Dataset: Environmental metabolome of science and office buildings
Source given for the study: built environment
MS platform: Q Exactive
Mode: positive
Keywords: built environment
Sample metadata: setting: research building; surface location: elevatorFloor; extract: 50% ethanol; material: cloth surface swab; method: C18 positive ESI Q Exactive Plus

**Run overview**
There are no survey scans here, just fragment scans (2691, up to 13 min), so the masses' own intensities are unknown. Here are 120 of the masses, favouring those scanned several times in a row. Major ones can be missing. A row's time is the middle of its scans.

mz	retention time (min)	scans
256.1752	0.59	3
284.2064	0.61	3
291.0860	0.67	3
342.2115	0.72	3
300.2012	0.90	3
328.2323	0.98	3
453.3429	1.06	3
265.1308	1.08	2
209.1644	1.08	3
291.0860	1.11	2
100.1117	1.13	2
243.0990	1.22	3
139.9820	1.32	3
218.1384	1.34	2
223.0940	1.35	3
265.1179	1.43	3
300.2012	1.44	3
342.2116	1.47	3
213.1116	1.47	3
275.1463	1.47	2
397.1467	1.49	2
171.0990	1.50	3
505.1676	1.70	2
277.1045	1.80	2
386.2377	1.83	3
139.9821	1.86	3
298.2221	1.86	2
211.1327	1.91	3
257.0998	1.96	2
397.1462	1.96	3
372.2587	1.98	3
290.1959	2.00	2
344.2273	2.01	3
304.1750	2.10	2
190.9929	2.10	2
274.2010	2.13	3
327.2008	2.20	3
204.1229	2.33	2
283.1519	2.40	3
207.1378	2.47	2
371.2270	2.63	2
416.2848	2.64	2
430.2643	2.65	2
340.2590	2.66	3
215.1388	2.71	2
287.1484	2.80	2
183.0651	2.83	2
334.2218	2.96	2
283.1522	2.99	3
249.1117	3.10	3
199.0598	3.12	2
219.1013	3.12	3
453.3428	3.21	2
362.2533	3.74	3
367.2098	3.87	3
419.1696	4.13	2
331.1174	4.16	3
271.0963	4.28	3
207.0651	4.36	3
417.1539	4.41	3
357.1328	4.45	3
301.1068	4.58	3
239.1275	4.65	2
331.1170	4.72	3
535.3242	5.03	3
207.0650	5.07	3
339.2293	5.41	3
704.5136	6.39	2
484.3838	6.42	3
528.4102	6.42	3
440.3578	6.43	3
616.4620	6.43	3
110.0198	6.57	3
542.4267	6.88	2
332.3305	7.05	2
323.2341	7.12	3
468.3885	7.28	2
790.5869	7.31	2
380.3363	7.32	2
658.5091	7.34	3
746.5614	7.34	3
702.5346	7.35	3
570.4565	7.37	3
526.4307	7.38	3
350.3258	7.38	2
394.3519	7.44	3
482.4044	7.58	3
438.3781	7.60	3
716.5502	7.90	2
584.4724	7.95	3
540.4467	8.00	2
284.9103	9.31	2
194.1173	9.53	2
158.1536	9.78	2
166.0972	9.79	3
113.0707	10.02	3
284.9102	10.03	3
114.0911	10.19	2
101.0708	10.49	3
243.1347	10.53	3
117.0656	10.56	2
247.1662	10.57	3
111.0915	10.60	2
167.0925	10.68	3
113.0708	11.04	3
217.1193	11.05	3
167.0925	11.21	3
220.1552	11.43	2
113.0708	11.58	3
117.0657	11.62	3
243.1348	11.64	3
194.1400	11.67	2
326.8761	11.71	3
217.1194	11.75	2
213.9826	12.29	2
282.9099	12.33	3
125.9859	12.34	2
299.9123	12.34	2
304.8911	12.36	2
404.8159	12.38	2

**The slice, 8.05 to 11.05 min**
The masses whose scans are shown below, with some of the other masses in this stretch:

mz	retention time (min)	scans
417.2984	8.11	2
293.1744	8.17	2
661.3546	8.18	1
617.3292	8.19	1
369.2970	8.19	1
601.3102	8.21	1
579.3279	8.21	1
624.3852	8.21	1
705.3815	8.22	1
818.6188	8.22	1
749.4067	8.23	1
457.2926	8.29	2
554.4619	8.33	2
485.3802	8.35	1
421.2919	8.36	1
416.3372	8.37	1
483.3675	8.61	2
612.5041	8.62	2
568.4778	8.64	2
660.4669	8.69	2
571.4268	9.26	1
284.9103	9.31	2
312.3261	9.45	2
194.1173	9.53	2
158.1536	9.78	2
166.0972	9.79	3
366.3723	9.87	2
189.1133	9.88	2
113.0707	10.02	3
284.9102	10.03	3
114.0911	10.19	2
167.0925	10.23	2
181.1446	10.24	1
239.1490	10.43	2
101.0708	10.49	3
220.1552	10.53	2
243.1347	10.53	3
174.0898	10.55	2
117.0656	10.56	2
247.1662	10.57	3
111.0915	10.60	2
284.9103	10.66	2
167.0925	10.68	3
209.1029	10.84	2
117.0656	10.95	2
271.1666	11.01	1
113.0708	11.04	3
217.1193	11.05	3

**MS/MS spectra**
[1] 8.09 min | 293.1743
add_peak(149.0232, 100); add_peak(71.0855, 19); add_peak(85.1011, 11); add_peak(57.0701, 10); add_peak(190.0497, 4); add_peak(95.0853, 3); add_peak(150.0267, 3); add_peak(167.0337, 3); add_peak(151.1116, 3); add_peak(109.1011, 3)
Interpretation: Peaks explained: 149.0232 C8H5O3+, 71.0855 C5H11+. C17H25O4+; most likely C17H24O4 as [M+H]+. No structure assigned. (p = 0.97). Likely class: Benzene and substituted derivatives.
Chance of each structure for C17H24O4 [M+H]+: monoisononyl phthalate, CC(C)CCCCCCOC(=O)c1ccccc1C(=O)O (0.18); 2-nonoxycarbonylbenzoic acid, CCCCCCCCCOC(=O)c1ccccc1C(=O)O (0.17); none of these (0.65)

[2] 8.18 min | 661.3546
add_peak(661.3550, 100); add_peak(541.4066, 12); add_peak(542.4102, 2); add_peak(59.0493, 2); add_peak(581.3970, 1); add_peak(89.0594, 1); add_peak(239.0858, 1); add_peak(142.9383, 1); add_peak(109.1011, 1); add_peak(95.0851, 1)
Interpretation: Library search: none. Formula: undetermined. Losses from the precursor: SO3 to 581.3970. Low-mass fragments fit 109.1011 C8H13+, 95.0851 C7H11+, 89.0594 C4H9O2+, 59.0493 C3H7O+.

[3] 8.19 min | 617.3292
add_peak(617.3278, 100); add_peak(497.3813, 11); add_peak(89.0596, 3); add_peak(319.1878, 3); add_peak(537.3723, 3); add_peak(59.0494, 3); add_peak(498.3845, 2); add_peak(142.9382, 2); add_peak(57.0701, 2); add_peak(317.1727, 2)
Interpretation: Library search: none. Formula: undetermined. Losses from the precursor: SO3 to 537.3723. Low-mass fragments fit 89.0596 C4H9O2+, 59.0494 C3H7O+, 57.0701 C4H9+.

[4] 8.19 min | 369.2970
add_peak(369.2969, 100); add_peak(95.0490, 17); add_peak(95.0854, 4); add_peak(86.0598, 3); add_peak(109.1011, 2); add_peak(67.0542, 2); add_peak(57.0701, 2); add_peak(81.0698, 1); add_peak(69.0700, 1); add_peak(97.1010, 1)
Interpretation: Tentatively 2-[2-(2-tetradecoxyethoxy)ethoxy]ethanol, CCCCCCCCCCCCCCOCCOCCOCCO or a related isomer (C20H42O4, [M+Na]+). (p = 0.55) Likely class: Organooxygen compounds. This ion alone may not settle the call.

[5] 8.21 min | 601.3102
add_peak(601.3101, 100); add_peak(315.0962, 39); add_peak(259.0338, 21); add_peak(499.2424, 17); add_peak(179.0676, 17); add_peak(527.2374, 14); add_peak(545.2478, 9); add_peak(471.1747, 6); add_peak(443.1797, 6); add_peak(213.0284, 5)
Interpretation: Assigned product ions: 545.2478 C24H43NaO10P+, 527.2374 C24H41NaO9P+, 499.2424 C23H41NaO8P+, 315.0962 C12H21NaO6P+, 259.0338 C8H13NaO6P+, 179.0676 C8H12NaO3+. C28H51NaO10P+; most likely C28H51O10P as [M+Na]+. No structure assigned. (p = 0.84)

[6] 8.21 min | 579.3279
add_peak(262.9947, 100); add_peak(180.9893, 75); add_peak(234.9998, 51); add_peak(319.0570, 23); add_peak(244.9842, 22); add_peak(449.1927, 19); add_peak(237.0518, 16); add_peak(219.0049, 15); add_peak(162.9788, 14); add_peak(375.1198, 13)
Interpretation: Comes out with scan 5, and the two masses fit one molecule, C28H51O10P, as [M+Na]+ there and [M+H]+ here. The ion is then C28H52O10P+.

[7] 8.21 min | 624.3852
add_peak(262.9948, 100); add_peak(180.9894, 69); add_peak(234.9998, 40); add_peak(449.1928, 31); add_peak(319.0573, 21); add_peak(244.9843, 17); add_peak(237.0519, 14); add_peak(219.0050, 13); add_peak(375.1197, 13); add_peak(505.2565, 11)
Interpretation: Fragment formulas: 319.0573 C12H16O8P+, 262.9948 C8H8O8P+, 244.9843 C8H6O7P+, 237.0519 C8H14O6P+, 234.9998 C7H8O7P+, 180.9894 C4H6O6P+. Tentative composition C30H59NO10P+. (p = 0.67)

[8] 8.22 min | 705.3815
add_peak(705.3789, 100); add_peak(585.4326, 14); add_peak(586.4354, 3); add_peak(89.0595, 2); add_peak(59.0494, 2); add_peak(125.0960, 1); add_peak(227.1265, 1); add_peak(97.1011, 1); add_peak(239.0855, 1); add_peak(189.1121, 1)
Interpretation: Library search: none. Formula: undetermined. Low-mass fragments fit 125.0960 C8H13O+, 97.1011 C7H13+, 89.0595 C4H9O2+, 59.0494 C3H7O+.

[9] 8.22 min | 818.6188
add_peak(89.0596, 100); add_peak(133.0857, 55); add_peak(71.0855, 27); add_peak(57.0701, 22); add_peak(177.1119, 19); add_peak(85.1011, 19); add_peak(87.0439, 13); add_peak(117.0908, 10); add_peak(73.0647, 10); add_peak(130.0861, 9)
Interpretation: Assigned ions: 177.1119 C8H17O4+, 133.0857 C6H13O3+, 89.0596 C4H9O2+, 85.1011 C6H13+, 71.0855 C5H11+, 57.0701 C4H9+. Tentatively CCCCCCCCCCCCCCCOCCOCCOCCOCCOCCOCCOCCOCCOCCOCCOCCOCCOCCO or a related isomer (C41H84O14, [M+NH4]+). (p = 0.51)

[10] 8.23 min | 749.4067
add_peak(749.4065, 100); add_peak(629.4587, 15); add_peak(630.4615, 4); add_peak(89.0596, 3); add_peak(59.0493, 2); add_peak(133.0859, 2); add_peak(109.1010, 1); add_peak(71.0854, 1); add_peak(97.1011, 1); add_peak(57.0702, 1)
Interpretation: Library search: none. Formula: undetermined. Low-mass fragments fit 133.0859 C6H13O3+, 109.1010 C8H13+, 89.0596 C4H9O2+, 71.0854 C5H11+, 59.0493 C3H7O+.

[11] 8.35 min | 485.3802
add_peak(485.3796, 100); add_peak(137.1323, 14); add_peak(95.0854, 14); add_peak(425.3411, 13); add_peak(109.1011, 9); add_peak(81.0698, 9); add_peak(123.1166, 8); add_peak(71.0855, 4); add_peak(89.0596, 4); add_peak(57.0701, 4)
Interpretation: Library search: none. Formula: undetermined. Low-mass fragments fit 137.1323 C10H17+, 123.1166 C9H15+, 109.1011 C8H13+, 95.0854 C7H11+, 81.0698 C6H9+.

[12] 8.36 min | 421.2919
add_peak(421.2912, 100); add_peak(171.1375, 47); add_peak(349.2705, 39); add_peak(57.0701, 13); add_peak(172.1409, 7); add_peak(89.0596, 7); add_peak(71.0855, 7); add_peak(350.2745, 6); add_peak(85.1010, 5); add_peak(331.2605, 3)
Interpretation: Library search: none. Ranked ion formulas (unconfirmed): C23H42NaO5+, score 0.10. Low-mass fragments fit 171.1375 C10H19O2+, 89.0596 C4H9O2+, 85.1010 C6H13+, 71.0855 C5H11+, 57.0701 C4H9+.

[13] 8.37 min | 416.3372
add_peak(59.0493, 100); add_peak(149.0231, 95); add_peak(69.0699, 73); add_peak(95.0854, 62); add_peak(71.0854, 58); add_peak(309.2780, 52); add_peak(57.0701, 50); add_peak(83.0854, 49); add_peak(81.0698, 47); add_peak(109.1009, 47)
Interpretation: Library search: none. Formula: undetermined. Low-mass fragments fit 95.0854 C7H11+, 71.0854 C5H11+, 69.0699 C5H9+, 59.0493 C3H7O+, 57.0701 C4H9+.

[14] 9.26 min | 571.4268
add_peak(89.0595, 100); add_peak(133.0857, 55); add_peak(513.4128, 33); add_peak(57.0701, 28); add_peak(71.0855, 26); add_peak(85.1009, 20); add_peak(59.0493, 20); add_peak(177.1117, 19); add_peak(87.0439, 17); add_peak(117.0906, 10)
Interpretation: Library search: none. Formula: undetermined. Low-mass fragments fit 133.0857 C6H13O3+, 89.0595 C4H9O2+, 85.1009 C6H13+, 71.0855 C5H11+, 57.0701 C4H9+.

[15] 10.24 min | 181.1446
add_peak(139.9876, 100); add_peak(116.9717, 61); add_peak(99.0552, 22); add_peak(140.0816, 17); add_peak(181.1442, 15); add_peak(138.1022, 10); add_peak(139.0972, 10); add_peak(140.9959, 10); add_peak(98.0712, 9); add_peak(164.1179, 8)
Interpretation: Tentative composition C9H17N4+. The call may need more than this one scan. Much of the strong signal is not assigned to this ion.

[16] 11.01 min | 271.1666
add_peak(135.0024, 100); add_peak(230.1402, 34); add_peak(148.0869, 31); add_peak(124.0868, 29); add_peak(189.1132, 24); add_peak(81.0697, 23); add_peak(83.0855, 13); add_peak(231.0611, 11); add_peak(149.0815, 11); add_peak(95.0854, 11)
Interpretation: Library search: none. Formula: undetermined. Low-mass fragments fit 148.0869 C8H10N3+, 124.0868 C6H10N3+, 95.0854 C7H11+, 83.0855 C6H11+, 81.0697 C6H9+.

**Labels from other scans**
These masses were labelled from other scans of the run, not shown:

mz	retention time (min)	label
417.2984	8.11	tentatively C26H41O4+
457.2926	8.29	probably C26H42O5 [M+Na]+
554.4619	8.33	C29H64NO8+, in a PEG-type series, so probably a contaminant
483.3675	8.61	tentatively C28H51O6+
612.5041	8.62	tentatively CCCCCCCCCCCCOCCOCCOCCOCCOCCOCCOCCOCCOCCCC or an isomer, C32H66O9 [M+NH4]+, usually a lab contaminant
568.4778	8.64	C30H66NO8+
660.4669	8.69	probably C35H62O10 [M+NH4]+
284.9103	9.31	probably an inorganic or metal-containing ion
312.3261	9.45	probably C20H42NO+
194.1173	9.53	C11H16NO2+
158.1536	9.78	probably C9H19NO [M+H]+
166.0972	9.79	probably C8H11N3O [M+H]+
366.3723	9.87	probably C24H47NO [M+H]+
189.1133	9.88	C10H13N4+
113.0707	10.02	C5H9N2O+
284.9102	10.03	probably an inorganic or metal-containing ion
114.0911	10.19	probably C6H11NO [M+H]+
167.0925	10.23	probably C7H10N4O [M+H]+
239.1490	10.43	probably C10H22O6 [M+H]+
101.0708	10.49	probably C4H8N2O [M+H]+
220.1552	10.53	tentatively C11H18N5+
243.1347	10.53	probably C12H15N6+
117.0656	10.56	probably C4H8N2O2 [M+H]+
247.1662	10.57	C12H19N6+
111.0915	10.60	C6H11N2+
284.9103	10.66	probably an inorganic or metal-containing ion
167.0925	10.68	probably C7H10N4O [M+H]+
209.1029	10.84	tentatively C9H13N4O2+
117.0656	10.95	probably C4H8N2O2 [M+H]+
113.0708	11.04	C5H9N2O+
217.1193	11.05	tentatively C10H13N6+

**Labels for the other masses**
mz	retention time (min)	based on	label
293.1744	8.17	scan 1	probably C17H24O4 [M+H]+
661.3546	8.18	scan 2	not assigned
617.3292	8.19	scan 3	not assigned
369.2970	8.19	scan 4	tentatively 2-[2-(2-tetradecoxyethoxy)ethoxy]ethanol or an isomer, C20H42O4 [M+Na]+, usually a lab contaminant
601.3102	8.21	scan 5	probably C28H51O10P [M+Na]+
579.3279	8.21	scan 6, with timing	probably [M+H]+ of the molecule that gives 601.3102 (C28H51O10P)
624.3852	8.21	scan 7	tentatively C30H59NO10P+
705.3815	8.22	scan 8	not assigned
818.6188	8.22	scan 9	tentatively CCCCCCCCCCCCCCCOCCOCCOCCOCCOCCOCCOCCOCCOCCOCCOCCOCCOCCO or an isomer, C41H84O14 [M+NH4]+, usually a lab contaminant
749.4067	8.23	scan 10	not assigned
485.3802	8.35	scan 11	not assigned
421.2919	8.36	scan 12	not assigned
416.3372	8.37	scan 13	not assigned
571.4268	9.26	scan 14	not assigned
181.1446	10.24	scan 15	tentatively C9H17N4+ (the spectrum may be mixed)
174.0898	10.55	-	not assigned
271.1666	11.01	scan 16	not assigned

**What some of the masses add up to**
- At 8.21 min, 2 masses probably come from one molecule, C28H51O10P: 601.3102 [M+Na]+ and 579.3279 [M+H]+.